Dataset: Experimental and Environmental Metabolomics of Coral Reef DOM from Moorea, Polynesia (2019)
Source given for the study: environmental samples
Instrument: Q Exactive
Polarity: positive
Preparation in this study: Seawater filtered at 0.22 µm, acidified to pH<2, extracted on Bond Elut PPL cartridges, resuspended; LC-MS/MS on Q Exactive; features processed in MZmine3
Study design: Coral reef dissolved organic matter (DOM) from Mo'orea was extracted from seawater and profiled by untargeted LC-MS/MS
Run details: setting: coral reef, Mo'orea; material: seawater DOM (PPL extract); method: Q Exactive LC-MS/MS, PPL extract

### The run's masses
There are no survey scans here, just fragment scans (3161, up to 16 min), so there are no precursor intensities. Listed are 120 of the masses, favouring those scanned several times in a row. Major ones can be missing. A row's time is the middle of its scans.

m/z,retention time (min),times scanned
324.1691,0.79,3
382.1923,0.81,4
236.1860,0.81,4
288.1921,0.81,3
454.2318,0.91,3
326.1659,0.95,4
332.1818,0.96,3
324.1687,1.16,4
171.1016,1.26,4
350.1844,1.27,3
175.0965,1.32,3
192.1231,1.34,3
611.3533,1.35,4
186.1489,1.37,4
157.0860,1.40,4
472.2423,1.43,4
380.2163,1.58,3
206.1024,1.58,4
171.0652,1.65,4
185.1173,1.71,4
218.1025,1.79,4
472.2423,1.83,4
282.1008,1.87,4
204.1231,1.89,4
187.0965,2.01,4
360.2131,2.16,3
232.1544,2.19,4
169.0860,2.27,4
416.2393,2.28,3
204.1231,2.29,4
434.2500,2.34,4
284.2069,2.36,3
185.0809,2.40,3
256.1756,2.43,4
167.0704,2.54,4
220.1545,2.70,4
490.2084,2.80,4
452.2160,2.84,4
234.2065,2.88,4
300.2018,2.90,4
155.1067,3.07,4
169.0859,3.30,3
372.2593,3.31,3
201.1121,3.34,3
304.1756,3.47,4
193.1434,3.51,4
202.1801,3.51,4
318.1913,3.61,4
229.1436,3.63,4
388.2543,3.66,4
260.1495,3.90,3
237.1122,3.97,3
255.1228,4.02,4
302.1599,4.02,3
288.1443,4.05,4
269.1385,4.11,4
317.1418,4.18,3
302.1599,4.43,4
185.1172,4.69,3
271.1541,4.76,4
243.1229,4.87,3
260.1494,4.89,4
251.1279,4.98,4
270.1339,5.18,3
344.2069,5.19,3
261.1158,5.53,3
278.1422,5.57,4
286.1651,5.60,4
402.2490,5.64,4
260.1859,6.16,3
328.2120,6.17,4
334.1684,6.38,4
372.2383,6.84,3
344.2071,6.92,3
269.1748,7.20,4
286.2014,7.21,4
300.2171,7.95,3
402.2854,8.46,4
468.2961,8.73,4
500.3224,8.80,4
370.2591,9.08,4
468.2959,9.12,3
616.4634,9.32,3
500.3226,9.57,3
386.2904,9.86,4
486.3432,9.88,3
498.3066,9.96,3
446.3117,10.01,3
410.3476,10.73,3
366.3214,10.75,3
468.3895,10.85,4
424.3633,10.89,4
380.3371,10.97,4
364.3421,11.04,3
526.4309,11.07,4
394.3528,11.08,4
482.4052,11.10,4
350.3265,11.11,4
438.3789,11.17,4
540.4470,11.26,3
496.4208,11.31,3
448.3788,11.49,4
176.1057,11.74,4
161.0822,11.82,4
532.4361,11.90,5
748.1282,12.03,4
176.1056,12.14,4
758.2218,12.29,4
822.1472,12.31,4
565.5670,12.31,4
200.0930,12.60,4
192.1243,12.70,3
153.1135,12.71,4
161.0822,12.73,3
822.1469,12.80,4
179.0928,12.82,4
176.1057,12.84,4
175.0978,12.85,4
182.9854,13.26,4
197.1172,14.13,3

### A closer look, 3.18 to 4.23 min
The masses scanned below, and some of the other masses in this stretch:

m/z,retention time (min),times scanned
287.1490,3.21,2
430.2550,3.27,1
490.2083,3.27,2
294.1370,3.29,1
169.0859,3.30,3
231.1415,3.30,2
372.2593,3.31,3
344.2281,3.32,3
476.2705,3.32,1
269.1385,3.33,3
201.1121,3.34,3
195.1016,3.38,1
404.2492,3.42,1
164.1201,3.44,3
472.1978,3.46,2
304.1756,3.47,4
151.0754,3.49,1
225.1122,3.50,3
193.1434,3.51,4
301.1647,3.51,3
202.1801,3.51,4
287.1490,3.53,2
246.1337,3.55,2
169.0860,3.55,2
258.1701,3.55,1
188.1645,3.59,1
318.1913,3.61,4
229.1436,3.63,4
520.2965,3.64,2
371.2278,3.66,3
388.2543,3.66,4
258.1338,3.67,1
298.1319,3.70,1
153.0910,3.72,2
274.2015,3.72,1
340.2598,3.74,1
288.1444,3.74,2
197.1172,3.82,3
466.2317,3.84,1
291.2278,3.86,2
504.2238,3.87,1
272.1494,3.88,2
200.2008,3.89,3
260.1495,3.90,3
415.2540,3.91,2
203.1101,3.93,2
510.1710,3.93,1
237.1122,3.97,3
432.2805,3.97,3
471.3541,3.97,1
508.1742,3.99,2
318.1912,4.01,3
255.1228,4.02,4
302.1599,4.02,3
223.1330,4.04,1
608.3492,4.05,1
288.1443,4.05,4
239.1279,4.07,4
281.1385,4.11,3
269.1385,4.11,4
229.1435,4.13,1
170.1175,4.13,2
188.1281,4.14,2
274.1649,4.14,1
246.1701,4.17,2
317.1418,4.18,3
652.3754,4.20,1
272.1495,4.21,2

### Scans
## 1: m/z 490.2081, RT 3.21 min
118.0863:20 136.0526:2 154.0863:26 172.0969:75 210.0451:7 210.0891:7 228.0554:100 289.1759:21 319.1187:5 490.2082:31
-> Small ions: 172.0969 C8H14NO3+, 154.0863 C8H12NO2+, 118.0863 C5H12NO2+.

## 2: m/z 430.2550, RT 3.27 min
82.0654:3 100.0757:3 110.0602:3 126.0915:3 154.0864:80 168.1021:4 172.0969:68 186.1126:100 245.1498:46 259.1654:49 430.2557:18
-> Formula candidates: C20H36N3O7+, score 0.84. If right, neutral C20H35N3O7, [M+H]+. If C20H36N3O7+: assigned product ions: 259.1654 C12H23N2O4+, 245.1498 C11H21N2O4+, 186.1126 C9H16NO3+, 172.0969 C8H14NO3+, 168.1021 C9H14NO2+, 154.0864 C8H12NO2+.

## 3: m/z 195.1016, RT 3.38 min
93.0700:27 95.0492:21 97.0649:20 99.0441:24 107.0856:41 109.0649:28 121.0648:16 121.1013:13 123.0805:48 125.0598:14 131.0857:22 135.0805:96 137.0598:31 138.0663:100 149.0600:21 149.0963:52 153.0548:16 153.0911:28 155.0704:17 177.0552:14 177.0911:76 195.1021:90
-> C11H15O3+; most likely C11H14O3 as [M+H]+. No structure assigned.
Peak assignments: 93.0700 = C7H9+; 95.0492 = C6H7O+; 97.0649 = C6H9O+ (C5H6O2 lost); 99.0441 = C5H7O2+ (C6H8O lost); 107.0856 = C8H11+ (C3H4O3 lost); 109.0649 = C7H9O+ (C4H6O2 lost); 121.0648 = C8H9O+ (C3H6O2 lost); 125.0598 = C7H9O2+ (C4H6O lost); 131.0857 = C10H11+ (CH2O2 + H2O lost); 137.0598 = C8H9O2+ (C3H6O lost); 149.0600 = C9H9O2+ (C2H6O lost); 153.0548 = C8H9O3+ (C3H6 lost); 153.0911 = C9H13O2+ (C2H2O lost); 155.0704 = C8H11O3+ (C3H4 lost); 177.0911 = C11H13O2+ (H2O lost); 195.1021 = C11H15O3+ (precursor)

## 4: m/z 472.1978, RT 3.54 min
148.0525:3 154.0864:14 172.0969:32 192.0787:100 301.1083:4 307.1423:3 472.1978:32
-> Small ions: 172.0969 C8H14NO3+, 154.0864 C8H12NO2+. Formula candidates: C25H30NO8+, score 0.36.

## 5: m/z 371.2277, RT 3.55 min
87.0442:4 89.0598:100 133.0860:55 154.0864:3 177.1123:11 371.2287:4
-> [M+H]+ of C16H34O9: Octaethylene glycol, OCCOCCOCCOCCOCCOCCOCCOCCO. Class: Organooxygen compounds.
Peak assignments: 87.0442 = C4H7O2+; 89.0598 = C4H9O2+; 177.1123 = C8H17O4+; 371.2287 = C16H35O9+ (precursor)
Chance of each structure for C16H34O9 [M+H]+: Octaethylene glycol, OCCOCCOCCOCCOCCOCCOCCOCCO, p=92%; none of these, p=8%

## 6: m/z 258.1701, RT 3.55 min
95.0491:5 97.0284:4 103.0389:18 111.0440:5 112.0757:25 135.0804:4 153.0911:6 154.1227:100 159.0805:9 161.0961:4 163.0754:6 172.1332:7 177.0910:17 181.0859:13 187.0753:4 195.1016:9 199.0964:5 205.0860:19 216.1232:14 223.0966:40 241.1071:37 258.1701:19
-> Best ion formula, uncertain: C13H24NO4+. The call may need more than this one scan.
Peak assignments: 95.0491 = C6H7O+; 97.0284 = C5H5O2+; 103.0389 = C4H7O3+; 111.0440 = C6H7O2+; 153.0911 = C9H13O2+; 154.1227 = C9H16NO+; 159.0805 = C11H11O+; 161.0961 = C11H13O+; 163.0754 = C10H11O2+; 172.1332 = C9H18NO2+ (C4H6O2 lost); 177.0910 = C11H13O2+; 181.0859 = C10H13O3+; 195.1016 = C11H15O3+; 199.0964 = C10H15O4+ (C3H9N lost); 216.1232 = C10H18NO4+ (C3H6 lost); 258.1701 = C13H24NO4+ (precursor)

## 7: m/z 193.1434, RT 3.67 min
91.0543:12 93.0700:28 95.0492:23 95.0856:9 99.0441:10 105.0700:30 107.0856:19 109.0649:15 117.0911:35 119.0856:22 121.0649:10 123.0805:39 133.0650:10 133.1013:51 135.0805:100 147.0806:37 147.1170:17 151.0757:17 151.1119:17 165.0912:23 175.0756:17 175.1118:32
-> C9H21O4+; most likely C9H20O4 as [M+H]+. No structure assigned. Much of the strong signal is not assigned to this ion.

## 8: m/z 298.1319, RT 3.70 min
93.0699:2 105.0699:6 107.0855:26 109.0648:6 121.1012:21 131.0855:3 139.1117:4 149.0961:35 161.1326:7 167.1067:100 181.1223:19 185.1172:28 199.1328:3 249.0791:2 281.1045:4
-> Small ions: 161.1326 C12H17+, 109.0648 C7H9O+, 107.0855 C8H11+, 105.0699 C8H9+. Formula candidates: C11H24NO6S+, score 0.26; C13H21N3O3P+, score 0.10.

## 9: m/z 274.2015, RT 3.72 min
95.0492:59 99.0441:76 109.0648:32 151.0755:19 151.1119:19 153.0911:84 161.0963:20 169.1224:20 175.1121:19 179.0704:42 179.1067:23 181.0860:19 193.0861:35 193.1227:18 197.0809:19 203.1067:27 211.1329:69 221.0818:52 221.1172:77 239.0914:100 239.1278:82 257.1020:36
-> Ion formula C14H28NO4+; adduct and structure open. Much of the strong signal is not assigned to this ion.

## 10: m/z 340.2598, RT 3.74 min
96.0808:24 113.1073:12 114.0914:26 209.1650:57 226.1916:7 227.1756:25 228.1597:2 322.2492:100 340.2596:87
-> [M+H]+ of C18H33N3O3, probably O=C1CCCCCNC(=O)CCCCCNC(=O)CCCCCN1.
Peak assignments: 96.0808 = C6H10N+; 113.1073 = C6H13N2+; 114.0914 = C6H12NO+; 209.1650 = C12H21N2O+; 226.1916 = C12H24N3O+; 227.1756 = C12H23N2O2+; 322.2492 = C18H32N3O2+ (H2O lost); 340.2596 = C18H34N3O3+ (precursor)
Chance of each structure for C18H33N3O3 [M+H]+: O=C1CCCCCNC(=O)CCCCCNC(=O)CCCCCN1, p=75%; none of these, p=25%

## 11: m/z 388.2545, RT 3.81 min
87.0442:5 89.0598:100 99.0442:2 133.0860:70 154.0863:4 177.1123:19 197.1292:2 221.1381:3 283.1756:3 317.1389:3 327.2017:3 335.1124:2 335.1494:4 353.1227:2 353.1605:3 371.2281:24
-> This mass peaks at the same time as that of scan 5, and the two masses fit one molecule, C16H34O9, as [M+H]+ there and [M+NH4]+ here. [M+NH4]+ of C16H34O9, probably Octaethylene glycol, OCCOCCOCCOCCOCCOCCOCCOCCO. Class: Organooxygen compounds.
Peak assignments: 87.0442 = C4H7O2+; 89.0598 = C4H9O2+; 177.1123 = C8H17O4+; 371.2281 = C16H35O9+ (NH3 lost)
Chance of each structure for C16H34O9 [M+NH4]+: Octaethylene glycol, OCCOCCOCCOCCOCCOCCOCCOCCO, p=89%; none of these, p=11%

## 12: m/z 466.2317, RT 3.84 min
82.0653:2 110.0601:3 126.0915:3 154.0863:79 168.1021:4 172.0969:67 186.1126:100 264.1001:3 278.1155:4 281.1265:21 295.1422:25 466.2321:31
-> Small ions: 172.0969 C8H14NO3+, 154.0863 C8H12NO2+. Formula candidates: C24H33N3NaO5+, score 0.18.

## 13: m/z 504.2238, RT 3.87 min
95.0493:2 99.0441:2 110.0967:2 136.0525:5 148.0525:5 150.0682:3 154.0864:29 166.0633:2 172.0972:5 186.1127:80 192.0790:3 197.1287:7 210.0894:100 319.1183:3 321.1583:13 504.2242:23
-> Small ions: 172.0972 C8H14NO3+, 154.0864 C8H12NO2+.

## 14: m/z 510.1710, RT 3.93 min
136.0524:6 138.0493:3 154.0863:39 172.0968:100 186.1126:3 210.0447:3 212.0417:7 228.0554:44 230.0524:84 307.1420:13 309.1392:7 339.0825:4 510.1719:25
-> Small ions: 172.0968 C8H14NO3+, 154.0863 C8H12NO2+.

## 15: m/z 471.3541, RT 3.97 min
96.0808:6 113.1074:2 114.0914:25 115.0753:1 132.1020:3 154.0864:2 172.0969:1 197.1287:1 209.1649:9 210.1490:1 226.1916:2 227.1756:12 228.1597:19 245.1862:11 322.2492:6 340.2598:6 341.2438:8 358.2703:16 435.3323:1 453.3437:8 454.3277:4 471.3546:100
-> Tentatively NCCCCCC(=O)NCCCCCC(=O)NCCCCCC(=O)NCCCCCC(=O)O (C24H46N4O5, [M+H]+).
Peak assignments: 96.0808 = C6H10N+; 113.1074 = C6H13N2+; 114.0914 = C6H12NO+; 132.1020 = C6H14NO2+; 154.0864 = C8H12NO2+; 197.1287 = C10H17N2O2+; 209.1649 = C12H21N2O+; 226.1916 = C12H24N3O+; 227.1756 = C12H23N2O2+; 228.1597 = C12H22NO3+; 245.1862 = C12H25N2O3+; 322.2492 = C18H32N3O2+; 340.2598 = C18H34N3O3+; 341.2438 = C18H33N2O4+; 358.2703 = C18H36N3O4+; 435.3323 = C24H43N4O3+ (2 H2O lost); 453.3437 = C24H45N4O4+ (H2O lost); 454.3277 = C24H44N3O5+ (NH3 lost); 471.3546 = C24H47N4O5+ (precursor)
Chance of each structure for C24H46N4O5 [M+H]+: NCCCCCC(=O)NCCCCCC(=O)NCCCCCC(=O)NCCCCCC(=O)O, p=60%; none of these, p=40%

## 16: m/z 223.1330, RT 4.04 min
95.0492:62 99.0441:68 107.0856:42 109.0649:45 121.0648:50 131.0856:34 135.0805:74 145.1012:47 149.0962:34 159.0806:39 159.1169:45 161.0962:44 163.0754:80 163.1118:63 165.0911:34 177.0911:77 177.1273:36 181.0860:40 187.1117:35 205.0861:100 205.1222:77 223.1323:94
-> Ion formula C13H19O3+; adduct and structure open.
Peak assignments: 95.0492 = C6H7O+; 99.0441 = C5H7O2+; 107.0856 = C8H11+; 109.0649 = C7H9O+; 121.0648 = C8H9O+; 131.0856 = C10H11+ (C3H8O3 lost); 159.0806 = C11H11O+; 159.1169 = C12H15+ (CH2O2 + H2O lost); 161.0962 = C11H13O+ (C2H6O2 lost); 163.0754 = C10H11O2+ (C3H8O lost); 163.1118 = C11H15O+ (C2H4O2 lost); 165.0911 = C10H13O2+ (C3H6O lost); 177.0911 = C11H13O2+ (C2H6O lost); 177.1273 = C12H17O+ (CH2O2 lost); 181.0860 = C10H13O3+ (C3H6 lost); 187.1117 = C13H15O+ (2 H2O lost); 205.1222 = C13H17O2+ (H2O lost); 223.1323 = C13H19O3+ (precursor)

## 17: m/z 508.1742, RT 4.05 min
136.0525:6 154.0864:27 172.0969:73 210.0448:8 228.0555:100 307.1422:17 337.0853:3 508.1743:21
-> Small ions: 172.0969 C8H14NO3+, 154.0864 C8H12NO2+.

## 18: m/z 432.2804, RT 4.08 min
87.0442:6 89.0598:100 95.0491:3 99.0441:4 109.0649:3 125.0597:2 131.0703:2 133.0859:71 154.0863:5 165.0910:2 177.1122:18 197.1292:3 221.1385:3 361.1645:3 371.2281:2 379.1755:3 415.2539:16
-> [M+NH4]+ of C18H38O10, probably Nonaethylene glycol, OCCOCCOCCOCCOCCOCCOCCOCCOCCO. Class: Organooxygen compounds.
Peak assignments: 87.0442 = C4H7O2+; 89.0598 = C4H9O2+; 154.0863 = C8H12NO2+; 177.1122 = C8H17O4+; 415.2539 = C18H39O10+ (NH3 lost)
Chance of each structure for C18H38O10 [M+NH4]+: Nonaethylene glycol, OCCOCCOCCOCCOCCOCCOCCOCCOCCO, p=86%; none of these, p=14%

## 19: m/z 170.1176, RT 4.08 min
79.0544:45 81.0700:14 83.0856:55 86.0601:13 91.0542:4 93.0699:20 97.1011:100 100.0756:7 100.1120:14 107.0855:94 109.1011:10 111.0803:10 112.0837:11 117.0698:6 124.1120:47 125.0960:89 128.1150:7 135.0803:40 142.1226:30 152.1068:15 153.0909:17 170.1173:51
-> Ion formula C9H16NO2+; adduct and structure open.
Peak assignments: 79.0544 = C6H7+ (C3H9NO2 lost); 81.0700 = C6H9+ (C3H7NO2 lost); 83.0856 = C6H11+ (C3H5NO2 lost); 86.0601 = C4H8NO+ (C5H8O lost); 91.0542 = C7H7+; 93.0699 = C7H9+ (C2H7NO2 lost); 97.1011 = C7H13+ (C2H3NO2 lost); 100.0756 = C5H10NO+ (C4H6O lost); 100.1120 = C6H14N+ (C3H2O2 lost); 107.0855 = C8H11+ (CH5NO2 lost); 109.1011 = C8H13+ (CH3NO2 lost); 111.0803 = C7H11O+ (C2H5NO lost); 117.0698 = C9H9+ (2 H2O + NH3 lost); 124.1120 = C8H14N+ (CH2O2 lost); 125.0960 = C8H13O+ (CH3NO lost); 142.1226 = C8H16NO+ (CO lost); 152.1068 = C9H14NO+ (H2O lost); 153.0909 = C9H13O2+ (NH3 lost); 170.1173 = C9H16NO2+ (precursor)

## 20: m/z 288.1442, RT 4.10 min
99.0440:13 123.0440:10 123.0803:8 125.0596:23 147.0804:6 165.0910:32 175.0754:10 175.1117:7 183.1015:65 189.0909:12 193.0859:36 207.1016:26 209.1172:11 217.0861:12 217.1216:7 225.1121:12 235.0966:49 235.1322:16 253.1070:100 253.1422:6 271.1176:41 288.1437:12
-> C13H22NO6+; most likely C13H18O6 as [M+NH4]+. No structure assigned.
Peak assignments: 99.0440 = C5H7O2+; 123.0440 = C7H7O2+; 125.0596 = C7H9O2+; 147.0804 = C10H11O+; 165.0910 = C10H13O2+; 175.0754 = C11H11O2+; 175.1117 = C12H15O+; 183.1015 = C10H15O3+; 189.0909 = C12H13O2+; 193.0859 = C11H13O3+; 207.1016 = C12H15O3+; 209.1172 = C12H17O3+ (CH5NO3 lost); 217.0861 = C13H13O3+; 225.1121 = C12H17O4+ (CH5NO2 lost); 235.0966 = C13H15O4+ (2 H2O + NH3 lost); 253.1070 = C13H17O5+ (H2O + NH3 lost); 271.1176 = C13H19O6+ (NH3 lost); 288.1437 = C13H22NO6+ (precursor)

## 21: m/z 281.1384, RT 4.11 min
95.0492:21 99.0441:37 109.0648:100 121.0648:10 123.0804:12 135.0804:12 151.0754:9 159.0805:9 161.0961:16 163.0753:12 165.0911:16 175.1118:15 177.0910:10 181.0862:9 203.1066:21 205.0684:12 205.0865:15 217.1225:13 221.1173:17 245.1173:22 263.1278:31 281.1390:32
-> Ion formula C15H21O5+; adduct and structure open.
Peak assignments: 95.0492 = C6H7O+; 99.0441 = C5H7O2+; 109.0648 = C7H9O+; 121.0648 = C8H9O+; 151.0754 = C9H11O2+; 159.0805 = C11H11O+; 161.0961 = C11H13O+; 163.0753 = C10H11O2+; 165.0911 = C10H13O2+; 175.1118 = C12H15O+; 177.0910 = C11H13O2+; 181.0862 = C10H13O3+; 203.1066 = C13H15O2+ (C2H6O3 lost); 205.0865 = C12H13O3+ (C3H8O2 lost); 217.1225 = C14H17O2+ (CH2O2 + H2O lost); 221.1173 = C13H17O3+ (C2H4O2 lost); 245.1173 = C15H17O3+ (2 H2O lost); 263.1278 = C15H19O4+ (H2O lost); 281.1390 = C15H21O5+ (precursor)

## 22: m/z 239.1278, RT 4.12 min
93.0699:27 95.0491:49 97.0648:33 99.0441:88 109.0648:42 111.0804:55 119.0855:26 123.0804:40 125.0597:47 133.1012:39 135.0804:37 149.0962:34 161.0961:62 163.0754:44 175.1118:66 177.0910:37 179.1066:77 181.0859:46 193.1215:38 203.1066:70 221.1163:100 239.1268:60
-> Ion formula C13H19O4+; adduct and structure open.
Peak assignments: 93.0699 = C7H9+; 95.0491 = C6H7O+; 97.0648 = C6H9O+; 99.0441 = C5H7O2+; 109.0648 = C7H9O+; 111.0804 = C7H11O+; 119.0855 = C9H11+; 125.0597 = C7H9O2+; 161.0961 = C11H13O+ (C2H6O3 lost); 163.0754 = C10H11O2+ (C3H8O2 lost); 175.1118 = C12H15O+ (CH2O2 + H2O lost); 177.0910 = C11H13O2+ (C2H6O2 lost); 179.1066 = C11H15O2+ (C2H4O2 lost); 181.0859 = C10H13O3+ (C3H6O lost); 193.1215 = C12H17O2+ (CH2O2 lost); 203.1066 = C13H15O2+ (2 H2O lost); 239.1268 = C13H19O4+ (precursor)

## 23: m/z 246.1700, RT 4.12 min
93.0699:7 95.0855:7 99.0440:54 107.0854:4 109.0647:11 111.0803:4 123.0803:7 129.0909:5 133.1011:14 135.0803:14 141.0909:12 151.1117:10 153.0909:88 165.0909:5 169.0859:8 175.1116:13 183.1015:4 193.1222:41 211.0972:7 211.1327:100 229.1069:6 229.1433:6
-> Ion formula C12H24NO4+; adduct and structure open.
Peak assignments: 93.0699 = C7H9+; 95.0855 = C7H11+; 99.0440 = C5H7O2+; 107.0854 = C8H11+; 109.0647 = C7H9O+; 111.0803 = C7H11O+; 129.0909 = C7H13O2+; 141.0909 = C8H13O2+; 151.1117 = C10H15O+; 153.0909 = C9H13O2+; 165.0909 = C10H13O2+; 169.0859 = C9H13O3+; 175.1116 = C12H15O+; 183.1015 = C10H15O3+; 193.1222 = C12H17O2+ (2 H2O + NH3 lost); 211.1327 = C12H19O3+ (H2O + NH3 lost); 229.1433 = C12H21O4+ (NH3 lost)

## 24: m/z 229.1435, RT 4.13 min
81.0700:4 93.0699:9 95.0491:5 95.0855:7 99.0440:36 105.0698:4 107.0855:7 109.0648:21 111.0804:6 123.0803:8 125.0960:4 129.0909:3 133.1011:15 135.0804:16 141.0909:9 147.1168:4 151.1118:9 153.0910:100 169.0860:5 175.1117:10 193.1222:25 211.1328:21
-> C12H21O4+; most likely C12H20O4 as [M+H]+. No structure assigned.
Peak assignments: 93.0699 = C7H9+; 95.0491 = C6H7O+; 95.0855 = C7H11+; 99.0440 = C5H7O2+; 107.0855 = C8H11+; 109.0648 = C7H9O+; 111.0804 = C7H11O+; 141.0909 = C8H13O2+ (C4H8O2 lost); 151.1118 = C10H15O+ (C2H6O3 lost); 153.0910 = C9H13O2+ (C3H8O2 lost); 169.0860 = C9H13O3+ (C3H8O lost); 175.1117 = C12H15O+ (3 H2O lost); 193.1222 = C12H17O2+ (2 H2O lost); 211.1328 = C12H19O3+ (H2O lost)

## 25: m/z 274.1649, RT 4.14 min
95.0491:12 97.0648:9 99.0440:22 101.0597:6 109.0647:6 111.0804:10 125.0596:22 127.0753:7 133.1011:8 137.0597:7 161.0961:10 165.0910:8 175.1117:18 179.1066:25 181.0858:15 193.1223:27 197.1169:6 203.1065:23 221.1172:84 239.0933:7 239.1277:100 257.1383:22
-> C13H24NO5+; most likely C13H20O5 as [M+NH4]+. No structure assigned.
Peak assignments: 95.0491 = C6H7O+; 97.0648 = C6H9O+; 99.0440 = C5H7O2+; 101.0597 = C5H9O2+; 109.0647 = C7H9O+; 111.0804 = C7H11O+; 125.0596 = C7H9O2+; 127.0753 = C7H11O2+; 137.0597 = C8H9O2+; 161.0961 = C11H13O+; 165.0910 = C10H13O2+; 175.1117 = C12H15O+; 179.1066 = C11H15O2+; 181.0858 = C10H13O3+; 193.1223 = C12H17O2+; 197.1169 = C11H17O3+ (C2H7NO2 lost); 203.1065 = C13H15O2+; 221.1172 = C13H17O3+ (2 H2O + NH3 lost); 239.1277 = C13H19O4+ (H2O + NH3 lost); 257.1383 = C13H21O5+ (NH3 lost)

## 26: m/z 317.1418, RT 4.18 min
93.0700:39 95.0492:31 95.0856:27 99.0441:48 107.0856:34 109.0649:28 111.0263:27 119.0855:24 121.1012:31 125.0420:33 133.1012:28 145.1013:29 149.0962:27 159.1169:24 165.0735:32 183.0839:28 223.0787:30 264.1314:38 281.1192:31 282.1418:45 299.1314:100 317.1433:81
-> Mass differences fit H2O to 299.1314. Small ions: 159.1169 C12H15+, 119.0855 C9H11+, 109.0649 C7H9O+, 107.0856 C8H11+, 99.0441 C5H7O2+, 95.0856 C7H11+, 95.0492 C6H7O+, 93.0700 C7H9+.

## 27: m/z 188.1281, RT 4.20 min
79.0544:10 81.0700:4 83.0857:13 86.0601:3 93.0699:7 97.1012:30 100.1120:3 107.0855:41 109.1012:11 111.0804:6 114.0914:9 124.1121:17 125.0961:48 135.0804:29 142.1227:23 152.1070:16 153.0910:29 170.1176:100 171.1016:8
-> Tentatively 9-amino-9-oxononanoic acid, NC(=O)CCCCCCCC(=O)O (C9H17NO3, [M+H]+).
Peak assignments: 79.0544 = C6H7+; 83.0857 = C6H11+; 93.0699 = C7H9+; 97.1012 = C7H13+ (C2H5NO3 lost); 107.0855 = C8H11+; 109.1012 = C8H13+ (CH5NO3 lost); 111.0804 = C7H11O+ (C2H7NO2 lost); 114.0914 = C6H12NO+ (C3H6O2 lost); 124.1121 = C8H14N+ (CH2O2 + H2O lost); 125.0961 = C8H13O+ (CH5NO2 lost); 142.1227 = C8H16NO+ (CH2O2 lost); 152.1070 = C9H14NO+ (2 H2O lost); 153.0910 = C9H13O2+ (H2O + NH3 lost); 170.1176 = C9H16NO2+ (H2O lost); 171.1016 = C9H15O3+ (NH3 lost)
Chance of each structure for C9H17NO3 [M+H]+: 9-amino-9-oxononanoic acid, NC(=O)CCCCCCCC(=O)O, p=53%; 8-amino-7-oxononanoic acid, CC(N)C(=O)CCCCCC(=O)O, p=7%; 8-amino-2-methyl-8-oxooctanoic acid, CC(CCCCCC(N)=O)C(=O)O, p=5%; none of these, p=35%

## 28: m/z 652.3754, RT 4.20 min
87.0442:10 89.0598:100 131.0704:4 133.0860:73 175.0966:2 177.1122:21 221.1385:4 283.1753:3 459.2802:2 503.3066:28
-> C27H58NO16+; most likely C27H54O16 as [M+NH4]+. No structure assigned.
Peak assignments: 87.0442 = C4H7O2+; 89.0598 = C4H9O2+; 177.1122 = C8H17O4+; 503.3066 = C22H47O12+
Chance of each structure for C27H54O16 [M+NH4]+: OCCOCCOCCOCCOCCOCCOCCOCCOCCOCCOCCOC1OCC(O)C(O)C1O (in silico), p=13%; OCCOCCOCCOCCOCCOCCOCCOCCOCCOCCOCCOC1OC(CO)C(O)C1O (in silico), p=3%; COC(=O)C(O)C(O)COCCOCCOCCOCCOCCOCCOCCOCCOCCOCCOCCO (in silico), p=3%; none of these, p=81%

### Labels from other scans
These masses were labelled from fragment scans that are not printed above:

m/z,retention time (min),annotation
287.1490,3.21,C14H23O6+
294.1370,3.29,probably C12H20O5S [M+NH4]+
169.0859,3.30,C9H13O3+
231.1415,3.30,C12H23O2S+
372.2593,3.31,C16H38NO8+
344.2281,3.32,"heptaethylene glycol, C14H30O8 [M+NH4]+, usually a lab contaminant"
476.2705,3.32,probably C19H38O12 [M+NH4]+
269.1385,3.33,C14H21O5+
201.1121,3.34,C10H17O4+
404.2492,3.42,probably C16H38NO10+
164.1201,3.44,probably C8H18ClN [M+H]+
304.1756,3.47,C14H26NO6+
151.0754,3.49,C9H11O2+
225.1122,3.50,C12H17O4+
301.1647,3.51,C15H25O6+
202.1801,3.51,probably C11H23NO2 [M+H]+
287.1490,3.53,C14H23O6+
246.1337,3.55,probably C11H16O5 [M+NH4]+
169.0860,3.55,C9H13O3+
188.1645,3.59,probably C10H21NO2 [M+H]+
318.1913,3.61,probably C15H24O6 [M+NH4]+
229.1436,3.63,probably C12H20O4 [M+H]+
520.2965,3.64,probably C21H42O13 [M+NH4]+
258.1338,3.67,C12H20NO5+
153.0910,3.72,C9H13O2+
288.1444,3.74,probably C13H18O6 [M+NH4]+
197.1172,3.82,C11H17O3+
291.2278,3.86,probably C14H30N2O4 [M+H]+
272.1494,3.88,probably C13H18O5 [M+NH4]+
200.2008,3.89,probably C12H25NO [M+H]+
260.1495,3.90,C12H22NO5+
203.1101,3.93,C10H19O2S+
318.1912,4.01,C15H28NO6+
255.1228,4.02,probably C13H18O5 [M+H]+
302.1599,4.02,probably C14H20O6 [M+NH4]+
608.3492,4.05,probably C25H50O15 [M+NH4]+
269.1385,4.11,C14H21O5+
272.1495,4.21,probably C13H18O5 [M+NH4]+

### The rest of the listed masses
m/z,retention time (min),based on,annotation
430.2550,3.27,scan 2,not assigned
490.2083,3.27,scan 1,not assigned
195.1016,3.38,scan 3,probably C11H14O3 [M+H]+
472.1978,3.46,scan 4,not assigned
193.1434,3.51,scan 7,probably C9H20O4 [M+H]+ (the spectrum may be mixed)
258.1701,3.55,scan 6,tentatively C13H24NO4+
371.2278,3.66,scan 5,"Octaethylene glycol, C16H34O9 [M+H]+, usually a lab contaminant"
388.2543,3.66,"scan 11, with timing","probably [M+NH4]+ of the molecule that gives 371.2278 (Octaethylene glycol), usually a lab contaminant"
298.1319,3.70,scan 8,not assigned
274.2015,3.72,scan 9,probably C14H28NO4+ (the spectrum may be mixed)
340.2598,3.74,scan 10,"likely O=C1CCCCCNC(=O)CCCCCNC(=O)CCCCCN1, C18H33N3O3 [M+H]+, usually a lab contaminant"
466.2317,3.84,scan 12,not assigned
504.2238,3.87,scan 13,not assigned
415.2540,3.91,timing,"probably [M+H]+ of the molecule that gives 432.2805 (likely Nonaethylene glycol), usually a lab contaminant"
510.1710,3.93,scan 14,not assigned
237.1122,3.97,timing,probably [M+H-H2O]+ of the molecule that gives 255.1228 (C13H18O5)
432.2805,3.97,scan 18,"likely Nonaethylene glycol, C18H38O10 [M+NH4]+, usually a lab contaminant"
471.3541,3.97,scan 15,"tentatively NCCCCCC(=O)NCCCCCC(=O)NCCCCCC(=O)NCCCCCC(=O)O, C24H46N4O5 [M+H]+, usually a lab contaminant"
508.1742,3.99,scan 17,not assigned
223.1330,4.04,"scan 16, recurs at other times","C13H19O3+ (perhaps background, or a peak's tail)"
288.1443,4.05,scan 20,probably C13H18O6 [M+NH4]+
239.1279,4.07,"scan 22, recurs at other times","C13H19O4+ (perhaps background, or a peak's tail)"
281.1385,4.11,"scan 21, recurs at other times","C15H21O5+ (perhaps background, or a peak's tail)"
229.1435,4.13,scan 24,probably C12H20O4 [M+H]+
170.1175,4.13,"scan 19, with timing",probably [M+H-H2O]+ of the molecule that gives 188.1281 (tentatively 9-amino-9-oxononanoic acid)
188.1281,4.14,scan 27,"tentatively 9-amino-9-oxononanoic acid, C9H17NO3 [M+H]+"
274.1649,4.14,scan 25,probably C13H20O5 [M+NH4]+
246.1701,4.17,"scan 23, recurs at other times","C12H24NO4+ (perhaps background, or a peak's tail)"
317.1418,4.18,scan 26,not assigned
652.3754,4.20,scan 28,probably C27H54O16 [M+NH4]+

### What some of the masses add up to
- At 3.66 min, 2 masses probably come from one molecule, Octaethylene glycol (C16H34O9), usually a lab contaminant: 371.2278 [M+H]+ and 388.2543 [M+NH4]+.
- At 3.97 min, 2 masses probably come from one molecule, likely Nonaethylene glycol (C18H38O10), usually a lab contaminant: 432.2805 [M+NH4]+ and 415.2540 [M+H]+.
- At 4.02 min, 2 masses probably come from one molecule, C13H18O5: 255.1228 [M+H]+ and 237.1122 [M+H-H2O]+.
- At 4.14 min, 2 masses probably come from one molecule, tentatively 9-amino-9-oxononanoic acid (C9H17NO3): 188.1281 [M+H]+ and 170.1175 [M+H-H2O]+.